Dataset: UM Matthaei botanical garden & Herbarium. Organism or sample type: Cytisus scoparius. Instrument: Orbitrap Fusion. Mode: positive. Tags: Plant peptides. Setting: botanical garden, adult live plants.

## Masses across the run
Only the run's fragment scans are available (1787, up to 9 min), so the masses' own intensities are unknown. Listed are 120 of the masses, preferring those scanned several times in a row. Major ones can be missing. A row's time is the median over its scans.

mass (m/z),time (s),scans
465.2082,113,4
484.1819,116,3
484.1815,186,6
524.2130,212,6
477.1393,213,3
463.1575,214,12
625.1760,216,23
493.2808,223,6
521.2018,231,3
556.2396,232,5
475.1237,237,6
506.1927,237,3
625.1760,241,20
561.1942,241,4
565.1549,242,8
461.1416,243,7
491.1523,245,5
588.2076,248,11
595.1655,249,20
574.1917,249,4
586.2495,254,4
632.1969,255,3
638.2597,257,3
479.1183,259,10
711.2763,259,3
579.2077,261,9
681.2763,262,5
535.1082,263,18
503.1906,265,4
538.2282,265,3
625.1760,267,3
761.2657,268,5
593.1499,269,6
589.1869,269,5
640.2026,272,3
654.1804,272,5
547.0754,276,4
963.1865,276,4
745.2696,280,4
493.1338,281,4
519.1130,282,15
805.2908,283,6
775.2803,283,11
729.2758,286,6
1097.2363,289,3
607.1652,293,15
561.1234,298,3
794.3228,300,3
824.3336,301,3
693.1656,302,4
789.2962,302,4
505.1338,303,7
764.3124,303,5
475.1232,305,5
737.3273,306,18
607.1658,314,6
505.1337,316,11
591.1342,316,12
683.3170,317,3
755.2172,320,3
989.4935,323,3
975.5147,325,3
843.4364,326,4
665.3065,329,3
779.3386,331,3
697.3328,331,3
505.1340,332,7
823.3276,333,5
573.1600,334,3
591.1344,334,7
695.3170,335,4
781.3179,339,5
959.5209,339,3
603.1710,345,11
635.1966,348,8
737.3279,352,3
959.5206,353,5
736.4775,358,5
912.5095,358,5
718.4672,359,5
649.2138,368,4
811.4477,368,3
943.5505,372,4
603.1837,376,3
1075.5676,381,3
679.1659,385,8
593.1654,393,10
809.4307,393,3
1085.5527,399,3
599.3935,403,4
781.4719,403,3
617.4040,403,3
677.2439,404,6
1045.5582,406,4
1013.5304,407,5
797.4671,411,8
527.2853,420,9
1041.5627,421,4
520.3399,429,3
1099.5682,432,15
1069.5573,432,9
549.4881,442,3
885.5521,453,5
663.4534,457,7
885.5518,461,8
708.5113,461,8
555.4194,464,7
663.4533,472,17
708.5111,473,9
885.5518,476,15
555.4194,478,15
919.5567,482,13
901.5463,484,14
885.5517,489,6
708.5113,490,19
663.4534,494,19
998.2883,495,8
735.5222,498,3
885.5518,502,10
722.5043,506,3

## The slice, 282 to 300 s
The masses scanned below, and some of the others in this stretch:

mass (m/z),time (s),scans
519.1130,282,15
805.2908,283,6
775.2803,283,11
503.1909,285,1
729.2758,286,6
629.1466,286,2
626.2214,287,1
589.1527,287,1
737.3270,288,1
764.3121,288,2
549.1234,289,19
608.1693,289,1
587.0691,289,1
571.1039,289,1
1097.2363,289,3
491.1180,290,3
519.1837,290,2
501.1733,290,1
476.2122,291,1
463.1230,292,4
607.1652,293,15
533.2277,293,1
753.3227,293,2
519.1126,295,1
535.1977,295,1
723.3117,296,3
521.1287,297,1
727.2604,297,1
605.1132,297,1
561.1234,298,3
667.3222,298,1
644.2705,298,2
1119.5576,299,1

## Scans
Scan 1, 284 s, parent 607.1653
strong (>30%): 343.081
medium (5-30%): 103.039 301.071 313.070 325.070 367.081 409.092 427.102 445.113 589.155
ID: C28H31O15+; most likely C28H30O15 as [M+H]+. No structure assigned. Likely class: Flavonoids.
Peak assignments: m/z 589.155 C28H29O14+ (H2O lost); m/z 445.113 C22H21O10+; m/z 427.102 C22H19O9+; m/z 409.092 C22H17O8+; m/z 367.081 C20H15O7+; m/z 343.081 C18H15O7+; m/z 325.070 C18H13O6+; m/z 313.070 C17H13O6+; m/z 301.071 C16H13O6+; m/z 103.039 C4H7O3+

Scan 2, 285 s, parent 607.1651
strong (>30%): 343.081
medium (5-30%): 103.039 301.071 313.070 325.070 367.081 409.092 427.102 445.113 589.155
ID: C28H31O15+; most likely C28H30O15 as [M+H]+. No structure assigned. Likely class: Flavonoids.
Peak assignments: m/z 589.155 C28H29O14+ (H2O lost); m/z 445.113 C22H21O10+; m/z 427.102 C22H19O9+; m/z 409.092 C22H17O8+; m/z 367.081 C20H15O7+; m/z 343.081 C18H15O7+; m/z 325.070 C18H13O6+; m/z 313.070 C17H13O6+; m/z 301.071 C16H13O6+; m/z 103.039 C4H7O3+

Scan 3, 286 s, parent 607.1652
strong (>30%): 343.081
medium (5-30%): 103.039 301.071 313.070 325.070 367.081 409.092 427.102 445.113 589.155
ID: C28H31O15+; most likely C28H30O15 as [M+H]+. No structure assigned. Likely class: Flavonoids.
Peak assignments: m/z 589.155 C28H29O14+ (H2O lost); m/z 445.113 C22H21O10+; m/z 427.102 C22H19O9+; m/z 409.092 C22H17O8+; m/z 367.081 C20H15O7+; m/z 343.081 C18H15O7+; m/z 325.070 C18H13O6+; m/z 313.070 C17H13O6+; m/z 301.071 C16H13O6+; m/z 103.039 C4H7O3+

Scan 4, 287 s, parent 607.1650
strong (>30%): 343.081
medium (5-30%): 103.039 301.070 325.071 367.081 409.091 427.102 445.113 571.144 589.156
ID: C28H31O15+; most likely C28H30O15 as [M+H]+. No structure assigned. Likely class: Flavonoids.
Peak assignments: m/z 589.156 C28H29O14+ (H2O lost); m/z 571.144 C28H27O13+ (2 H2O lost); m/z 445.113 C22H21O10+; m/z 427.102 C22H19O9+; m/z 409.091 C22H17O8+; m/z 367.081 C20H15O7+; m/z 343.081 C18H15O7+; m/z 325.071 C18H13O6+; m/z 301.070 C16H13O6+; m/z 103.039 C4H7O3+

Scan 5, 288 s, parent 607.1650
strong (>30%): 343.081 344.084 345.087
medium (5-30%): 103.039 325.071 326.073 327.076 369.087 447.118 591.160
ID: Ion formula C28H31O15+; adduct and structure open. This scan alone may not settle the call.

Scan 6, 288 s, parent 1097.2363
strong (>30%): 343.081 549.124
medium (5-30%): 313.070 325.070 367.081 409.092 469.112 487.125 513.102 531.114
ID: Ion formula C50H49O28+; adduct and structure open. Another ion of the same compound would help confirm this. Some main peaks are unassigned, so the spectrum may be mixed.

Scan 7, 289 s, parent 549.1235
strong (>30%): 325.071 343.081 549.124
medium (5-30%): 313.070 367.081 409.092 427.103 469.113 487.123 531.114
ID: Ion formula C25H25O14+; adduct and structure open. Likely class: Flavonoids.
Peak assignments: m/z 549.124 precursor; m/z 531.114 C25H23O13+ (H2O lost); m/z 487.123 C24H23O11+ (CH2O3 lost); m/z 469.113 C24H21O10+ (CH4O4 lost); m/z 427.103 C22H19O9+; m/z 409.092 C22H17O8+; m/z 367.081 C20H15O7+; m/z 343.081 C18H15O7+; m/z 325.071 C18H13O6+; m/z 313.070 C17H13O6+

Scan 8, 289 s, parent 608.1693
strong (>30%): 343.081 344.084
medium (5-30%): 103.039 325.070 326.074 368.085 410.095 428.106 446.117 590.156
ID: Ion formula C28H31O15+; adduct and structure open. What was isolated is the M+1 isotope of that ion.

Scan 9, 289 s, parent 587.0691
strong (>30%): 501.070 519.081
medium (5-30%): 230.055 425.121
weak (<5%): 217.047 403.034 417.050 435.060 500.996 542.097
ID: Mass differences fit C3H2O3 to 501.070. Ranked ion formulas (unconfirmed): C21H26NaO14P2+ 0.20. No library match.

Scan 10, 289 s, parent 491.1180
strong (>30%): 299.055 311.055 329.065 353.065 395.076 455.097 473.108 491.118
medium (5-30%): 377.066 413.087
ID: Tentatively CC(=O)OCC1OC(c2c(O)cc(O)c3c(=O)cc(-c4ccc(O)c(O)c4)oc23)C(O)C(O)C1O or a related isomer (C23H22O12, [M+H]+). Likely class: Flavonoids.
Peak assignments: m/z 491.118 precursor; m/z 473.108 C23H21O11+ (H2O lost); m/z 455.097 C23H19O10+ (2 H2O lost); m/z 413.087 C21H17O9+ (C2H6O3 lost); m/z 395.076 C21H15O8+; m/z 377.066 C21H13O7+; m/z 353.065 C19H13O7+; m/z 329.065 C17H13O7+; m/z 311.055 C17H11O6+; m/z 299.055 C16H11O6+

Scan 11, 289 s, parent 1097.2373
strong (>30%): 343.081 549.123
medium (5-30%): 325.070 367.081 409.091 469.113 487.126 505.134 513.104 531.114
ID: Ion formula C50H49O28+; adduct and structure open. Another ion of the same compound would help confirm this. Some main peaks are unassigned, so the spectrum may be mixed.

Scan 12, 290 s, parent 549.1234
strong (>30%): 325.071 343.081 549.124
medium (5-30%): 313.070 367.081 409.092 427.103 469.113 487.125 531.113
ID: Ion formula C25H25O14+; adduct and structure open. Likely class: Flavonoids.
Peak assignments: m/z 549.124 precursor; m/z 531.113 C25H23O13+ (H2O lost); m/z 487.125 C24H23O11+ (CH2O3 lost); m/z 469.113 C24H21O10+ (CH4O4 lost); m/z 427.103 C22H19O9+; m/z 409.092 C22H17O8+; m/z 367.081 C20H15O7+; m/z 343.081 C18H15O7+; m/z 325.071 C18H13O6+; m/z 313.070 C17H13O6+

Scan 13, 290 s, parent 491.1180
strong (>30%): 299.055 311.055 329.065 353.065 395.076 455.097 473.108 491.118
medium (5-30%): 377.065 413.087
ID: Tentatively CC(=O)OCC1OC(c2c(O)cc(O)c3c(=O)cc(-c4ccc(O)c(O)c4)oc23)C(O)C(O)C1O or a related isomer (C23H22O12, [M+H]+). Likely class: Flavonoids.
Peak assignments: m/z 491.118 precursor; m/z 473.108 C23H21O11+ (H2O lost); m/z 455.097 C23H19O10+ (2 H2O lost); m/z 413.087 C21H17O9+ (C2H6O3 lost); m/z 395.076 C21H15O8+; m/z 377.065 C21H13O7+; m/z 353.065 C19H13O7+; m/z 329.065 C17H13O7+; m/z 311.055 C17H11O6+; m/z 299.055 C16H11O6+

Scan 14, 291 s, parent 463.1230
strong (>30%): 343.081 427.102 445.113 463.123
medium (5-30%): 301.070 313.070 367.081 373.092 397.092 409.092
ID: Ion formula C22H23O11+; adduct and structure open. Likely class: Flavonoids.
Peak assignments: m/z 463.123 precursor; m/z 445.113 C22H21O10+ (H2O lost); m/z 427.102 C22H19O9+ (2 H2O lost); m/z 409.092 C22H17O8+ (3 H2O lost); m/z 397.092 C21H17O8+; m/z 373.092 C19H17O8+ (C3H6O3 lost); m/z 367.081 C20H15O7+; m/z 343.081 C18H15O7+; m/z 313.070 C17H13O6+; m/z 301.070 C16H13O6+

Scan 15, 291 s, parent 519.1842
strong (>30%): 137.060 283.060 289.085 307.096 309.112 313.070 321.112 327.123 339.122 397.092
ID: Mass differences fit C6H12O6 to 339.122. Formula: undetermined. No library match.

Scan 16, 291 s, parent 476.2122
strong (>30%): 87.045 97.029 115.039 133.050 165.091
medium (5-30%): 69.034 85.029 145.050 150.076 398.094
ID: Level 3: related to the [M+NH4]+ ion of a known compound, CC(C)=CCc1cc(OC2OC(COC3OCC(O)(CO)C3O)C(O)C(O)C2O)ccc1O, with -CH2 (-14.0157 Da). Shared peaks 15, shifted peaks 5. Ion C21H34NO11+, neutral C21H30O11. The scaffold is a hypothesis.
Peak assignments: m/z 165.091 C10H13O2+; m/z 150.076 C5H12NO4+; m/z 145.050 C6H9O4+; m/z 133.050 C5H9O4+; m/z 115.039 C5H7O3+; m/z 97.029 C5H5O2+; m/z 87.045 C4H7O2+; m/z 85.029 C4H5O2+; m/z 69.034 C4H5O+

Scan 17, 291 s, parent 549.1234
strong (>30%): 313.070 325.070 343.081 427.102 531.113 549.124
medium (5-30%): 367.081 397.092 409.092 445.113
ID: Ion formula C25H25O14+; adduct and structure open. Likely class: Flavonoids.
Peak assignments: m/z 549.124 precursor; m/z 531.113 C25H23O13+ (H2O lost); m/z 445.113 C22H21O10+; m/z 427.102 C22H19O9+; m/z 409.092 C22H17O8+; m/z 397.092 C21H17O8+; m/z 367.081 C20H15O7+; m/z 343.081 C18H15O7+; m/z 325.070 C18H13O6+; m/z 313.070 C17H13O6+

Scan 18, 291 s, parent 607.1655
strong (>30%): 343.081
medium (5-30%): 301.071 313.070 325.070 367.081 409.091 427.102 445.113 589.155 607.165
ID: C28H31O15+; most likely C28H30O15 as [M+H]+. No structure assigned. Likely class: Flavonoids.
Peak assignments: m/z 607.165 precursor; m/z 589.155 C28H29O14+ (H2O lost); m/z 445.113 C22H21O10+; m/z 427.102 C22H19O9+; m/z 409.091 C22H17O8+; m/z 367.081 C20H15O7+; m/z 343.081 C18H15O7+; m/z 325.070 C18H13O6+; m/z 313.070 C17H13O6+; m/z 301.071 C16H13O6+

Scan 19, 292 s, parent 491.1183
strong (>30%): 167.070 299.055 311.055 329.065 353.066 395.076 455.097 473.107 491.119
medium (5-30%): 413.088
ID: Tentatively CC(=O)OCC1OC(c2c(O)cc(O)c3c(=O)cc(-c4ccc(O)c(O)c4)oc23)C(O)C(O)C1O or a related isomer (C23H22O12, [M+H]+).
Peak assignments: m/z 491.119 precursor; m/z 473.107 C23H21O11+ (H2O lost); m/z 455.097 C23H19O10+ (2 H2O lost); m/z 413.088 C21H17O9+ (C2H6O3 lost); m/z 395.076 C21H15O8+; m/z 353.066 C19H13O7+; m/z 329.065 C17H13O7+; m/z 311.055 C17H11O6+; m/z 299.055 C16H11O6+; m/z 167.070 C9H11O3+

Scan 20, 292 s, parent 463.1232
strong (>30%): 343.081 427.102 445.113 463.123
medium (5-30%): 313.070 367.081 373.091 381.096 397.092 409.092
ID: Ion formula C22H23O11+; adduct and structure open. Likely class: Flavonoids.
Peak assignments: m/z 463.123 precursor; m/z 445.113 C22H21O10+ (H2O lost); m/z 427.102 C22H19O9+ (2 H2O lost); m/z 409.092 C22H17O8+ (3 H2O lost); m/z 397.092 C21H17O8+; m/z 381.096 C21H17O7+; m/z 373.091 C19H17O8+ (C3H6O3 lost); m/z 367.081 C20H15O7+; m/z 343.081 C18H15O7+; m/z 313.070 C17H13O6+

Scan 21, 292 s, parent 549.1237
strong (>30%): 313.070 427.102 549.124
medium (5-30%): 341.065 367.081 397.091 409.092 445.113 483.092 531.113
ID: Ion formula C25H25O14+; adduct and structure open. Likely class: Flavonoids.
Peak assignments: m/z 549.124 precursor; m/z 531.113 C25H23O13+ (H2O lost); m/z 483.092 C24H19O11+; m/z 445.113 C22H21O10+; m/z 427.102 C22H19O9+; m/z 409.092 C22H17O8+; m/z 397.091 C21H17O8+; m/z 367.081 C20H15O7+; m/z 341.065 C18H13O7+; m/z 313.070 C17H13O6+

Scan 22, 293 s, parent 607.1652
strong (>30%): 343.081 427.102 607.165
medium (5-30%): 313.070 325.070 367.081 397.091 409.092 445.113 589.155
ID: C28H31O15+; most likely C28H30O15 as [M+H]+. No structure assigned. Likely class: Flavonoids.
Peak assignments: m/z 607.165 precursor; m/z 589.155 C28H29O14+ (H2O lost); m/z 445.113 C22H21O10+; m/z 427.102 C22H19O9+; m/z 409.092 C22H17O8+; m/z 397.091 C21H17O8+; m/z 367.081 C20H15O7+; m/z 343.081 C18H15O7+; m/z 325.070 C18H13O6+; m/z 313.070 C17H13O6+

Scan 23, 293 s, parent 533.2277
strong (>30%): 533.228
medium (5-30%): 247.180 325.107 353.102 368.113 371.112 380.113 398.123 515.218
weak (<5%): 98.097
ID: Ion formula probably C30H33N2O7+.
Peak assignments: m/z 533.228 precursor; m/z 515.218 C30H31N2O6+ (H2O lost); m/z 398.123 C21H20NO7+; m/z 380.113 C21H18NO6+; m/z 371.112 C20H19O7+; m/z 368.113 C20H18NO6+; m/z 353.102 C20H17O6+; m/z 325.107 C19H17O5+; m/z 247.180 C15H23N2O+; m/z 98.097 C6H12N+

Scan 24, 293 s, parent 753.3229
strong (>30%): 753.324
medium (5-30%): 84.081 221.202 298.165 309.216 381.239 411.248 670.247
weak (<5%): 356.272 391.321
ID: By mass alone: 84.081 C5H10N+. Often a marker: 84.081 (lysine or pipecolate immonium); isomers are possible. Ranked ion formulas (unconfirmed): C39H49N2O13+ 0.08. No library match.

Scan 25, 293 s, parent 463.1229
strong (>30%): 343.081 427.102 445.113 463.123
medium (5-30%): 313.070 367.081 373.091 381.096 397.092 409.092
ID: Ion formula C22H23O11+; adduct and structure open. Likely class: Flavonoids.
Peak assignments: m/z 463.123 precursor; m/z 445.113 C22H21O10+ (H2O lost); m/z 427.102 C22H19O9+ (2 H2O lost); m/z 409.092 C22H17O8+ (3 H2O lost); m/z 397.092 C21H17O8+; m/z 381.096 C21H17O7+; m/z 373.091 C19H17O8+ (C3H6O3 lost); m/z 367.081 C20H15O7+; m/z 343.081 C18H15O7+; m/z 313.070 C17H13O6+

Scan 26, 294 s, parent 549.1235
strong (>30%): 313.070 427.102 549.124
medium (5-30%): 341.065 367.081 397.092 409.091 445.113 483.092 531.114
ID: Ion formula C25H25O14+; adduct and structure open. Likely class: Flavonoids.
Peak assignments: m/z 549.124 precursor; m/z 531.114 C25H23O13+ (H2O lost); m/z 483.092 C24H19O11+; m/z 445.113 C22H21O10+; m/z 427.102 C22H19O9+; m/z 409.091 C22H17O8+; m/z 397.092 C21H17O8+; m/z 367.081 C20H15O7+; m/z 341.065 C18H13O7+; m/z 313.070 C17H13O6+

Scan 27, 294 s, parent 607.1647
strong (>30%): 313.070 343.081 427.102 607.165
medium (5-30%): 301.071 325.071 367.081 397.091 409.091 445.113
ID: C28H31O15+; most likely C28H30O15 as [M+H]+. No structure assigned. Likely class: Flavonoids.
Peak assignments: m/z 607.165 precursor; m/z 445.113 C22H21O10+; m/z 427.102 C22H19O9+; m/z 409.091 C22H17O8+; m/z 397.091 C21H17O8+; m/z 367.081 C20H15O7+; m/z 343.081 C18H15O7+; m/z 325.071 C18H13O6+; m/z 313.070 C17H13O6+; m/z 301.071 C16H13O6+

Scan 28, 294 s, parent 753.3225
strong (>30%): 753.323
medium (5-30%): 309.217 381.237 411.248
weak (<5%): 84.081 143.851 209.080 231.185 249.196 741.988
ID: By mass alone: 84.081 C5H10N+. Often a marker: 84.081 (lysine or pipecolate immonium); isomers are possible. Ranked ion formulas (unconfirmed): C39H49N2O13+ 0.14. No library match.

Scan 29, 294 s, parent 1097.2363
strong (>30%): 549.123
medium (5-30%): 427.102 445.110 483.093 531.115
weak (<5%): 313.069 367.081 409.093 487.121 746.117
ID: Ion formula C50H49O28+; adduct and structure open. Another ion of the same compound would help confirm this. Some main peaks are unassigned, so the spectrum may be mixed.

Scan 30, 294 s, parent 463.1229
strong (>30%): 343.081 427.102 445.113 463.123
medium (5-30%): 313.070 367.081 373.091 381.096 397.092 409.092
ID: Ion formula C22H23O11+; adduct and structure open. Likely class: Flavonoids.
Peak assignments: m/z 463.123 precursor; m/z 445.113 C22H21O10+ (H2O lost); m/z 427.102 C22H19O9+ (2 H2O lost); m/z 409.092 C22H17O8+ (3 H2O lost); m/z 397.092 C21H17O8+; m/z 381.096 C21H17O7+; m/z 373.091 C19H17O8+ (C3H6O3 lost); m/z 367.081 C20H15O7+; m/z 343.081 C18H15O7+; m/z 313.070 C17H13O6+

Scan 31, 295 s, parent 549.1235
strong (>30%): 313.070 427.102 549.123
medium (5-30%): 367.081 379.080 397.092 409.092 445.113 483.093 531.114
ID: Ion formula C25H25O14+; adduct and structure open. Likely class: Flavonoids.
Peak assignments: m/z 549.123 precursor; m/z 531.114 C25H23O13+ (H2O lost); m/z 483.093 C24H19O11+; m/z 445.113 C22H21O10+; m/z 427.102 C22H19O9+; m/z 409.092 C22H17O8+; m/z 397.092 C21H17O8+; m/z 379.080 C21H15O7+; m/z 367.081 C20H15O7+; m/z 313.070 C17H13O6+

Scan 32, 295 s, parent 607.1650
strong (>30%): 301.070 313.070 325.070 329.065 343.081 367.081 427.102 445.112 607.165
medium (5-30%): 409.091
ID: C28H31O15+; most likely C28H30O15 as [M+H]+. No structure assigned. Likely class: Flavonoids.
Peak assignments: m/z 607.165 precursor; m/z 445.112 C22H21O10+; m/z 427.102 C22H19O9+; m/z 409.091 C22H17O8+; m/z 367.081 C20H15O7+; m/z 343.081 C18H15O7+; m/z 329.065 C17H13O7+; m/z 325.070 C18H13O6+; m/z 313.070 C17H13O6+; m/z 301.070 C16H13O6+

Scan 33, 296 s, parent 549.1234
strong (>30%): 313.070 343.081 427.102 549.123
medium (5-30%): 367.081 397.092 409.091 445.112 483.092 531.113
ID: Ion formula C25H25O14+; adduct and structure open. Likely class: Flavonoids.
Peak assignments: m/z 549.123 precursor; m/z 531.113 C25H23O13+ (H2O lost); m/z 483.092 C24H19O11+; m/z 445.112 C22H21O10+; m/z 427.102 C22H19O9+; m/z 409.091 C22H17O8+; m/z 397.092 C21H17O8+; m/z 367.081 C20H15O7+; m/z 343.081 C18H15O7+; m/z 313.070 C17H13O6+

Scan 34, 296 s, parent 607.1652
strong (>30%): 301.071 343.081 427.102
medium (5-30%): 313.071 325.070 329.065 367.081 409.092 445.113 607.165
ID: C28H31O15+; most likely C28H30O15 as [M+H]+. No structure assigned. Likely class: Flavonoids.
Peak assignments: m/z 607.165 precursor; m/z 445.113 C22H21O10+; m/z 427.102 C22H19O9+; m/z 409.092 C22H17O8+; m/z 367.081 C20H15O7+; m/z 343.081 C18H15O7+; m/z 329.065 C17H13O7+; m/z 325.070 C18H13O6+; m/z 313.071 C17H13O6+; m/z 301.071 C16H13O6+

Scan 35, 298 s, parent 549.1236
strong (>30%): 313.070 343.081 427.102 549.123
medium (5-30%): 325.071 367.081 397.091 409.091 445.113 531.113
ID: Ion formula C25H25O14+; adduct and structure open. Likely class: Flavonoids.
Peak assignments: m/z 549.123 precursor; m/z 531.113 C25H23O13+ (H2O lost); m/z 445.113 C22H21O10+; m/z 427.102 C22H19O9+; m/z 409.091 C22H17O8+; m/z 397.091 C21H17O8+; m/z 367.081 C20H15O7+; m/z 343.081 C18H15O7+; m/z 325.071 C18H13O6+; m/z 313.070 C17H13O6+

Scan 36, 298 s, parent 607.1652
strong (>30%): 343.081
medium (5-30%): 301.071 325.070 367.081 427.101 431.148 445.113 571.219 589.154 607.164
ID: C28H31O15+; most likely C28H30O15 as [M+H]+. No structure assigned. Likely class: Flavonoids.
Peak assignments: m/z 607.164 precursor; m/z 589.154 C28H29O14+ (H2O lost); m/z 445.113 C22H21O10+; m/z 431.148 C26H23O6+; m/z 427.101 C22H19O9+; m/z 367.081 C20H15O7+; m/z 343.081 C18H15O7+; m/z 325.070 C18H13O6+; m/z 301.071 C16H13O6+

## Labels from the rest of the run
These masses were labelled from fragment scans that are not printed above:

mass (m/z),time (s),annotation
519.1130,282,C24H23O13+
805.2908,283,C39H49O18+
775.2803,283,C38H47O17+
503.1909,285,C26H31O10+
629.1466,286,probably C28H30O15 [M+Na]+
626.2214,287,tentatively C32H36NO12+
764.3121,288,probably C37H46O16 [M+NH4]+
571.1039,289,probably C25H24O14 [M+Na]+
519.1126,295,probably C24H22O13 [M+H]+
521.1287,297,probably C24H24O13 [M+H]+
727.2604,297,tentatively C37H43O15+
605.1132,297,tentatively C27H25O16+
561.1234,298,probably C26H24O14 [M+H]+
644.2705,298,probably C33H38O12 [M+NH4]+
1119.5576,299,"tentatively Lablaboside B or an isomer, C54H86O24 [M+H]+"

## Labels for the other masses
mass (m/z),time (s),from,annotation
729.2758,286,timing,probably [M+H-H2O]+ of the molecule that gives 764.3121 (C37H46O16)
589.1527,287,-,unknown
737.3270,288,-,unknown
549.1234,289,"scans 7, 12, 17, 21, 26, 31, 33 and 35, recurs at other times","C25H25O14+ (perhaps background, or a peak's tail)"
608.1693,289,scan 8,perhaps an isotope peak of C28H31O15+
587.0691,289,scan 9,unknown
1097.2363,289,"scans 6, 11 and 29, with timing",probably [2M+H]+ of the molecule that gives 571.1039 (C25H24O14)
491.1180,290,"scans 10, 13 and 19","tentatively CC(=O)OCC1OC(c2c(O)cc(O)c3c(=O)cc(-c4ccc(O)c(O)c4)oc23)C(O)C(O)C1O or an isomer, C23H22O12 [M+H]+"
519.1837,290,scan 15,unknown
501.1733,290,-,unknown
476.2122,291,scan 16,probably C21H30O11 [M+NH4]+
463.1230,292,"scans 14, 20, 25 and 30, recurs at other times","C22H23O11+ (perhaps background, or a peak's tail)"
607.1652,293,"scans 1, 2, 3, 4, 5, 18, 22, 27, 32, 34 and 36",probably C28H30O15 [M+H]+
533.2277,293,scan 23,tentatively C30H33N2O7+
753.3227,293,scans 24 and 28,unknown
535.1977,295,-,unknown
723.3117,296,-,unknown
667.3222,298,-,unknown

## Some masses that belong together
- At 288 s, 2 masses probably come from one molecule, C37H46O16: 764.3121 [M+NH4]+ and 729.2758 [M+H-H2O]+.
- At 289 s, 2 masses probably come from one molecule, C25H24O14: 571.1039 [M+Na]+ and 1097.2363 [2M+H]+.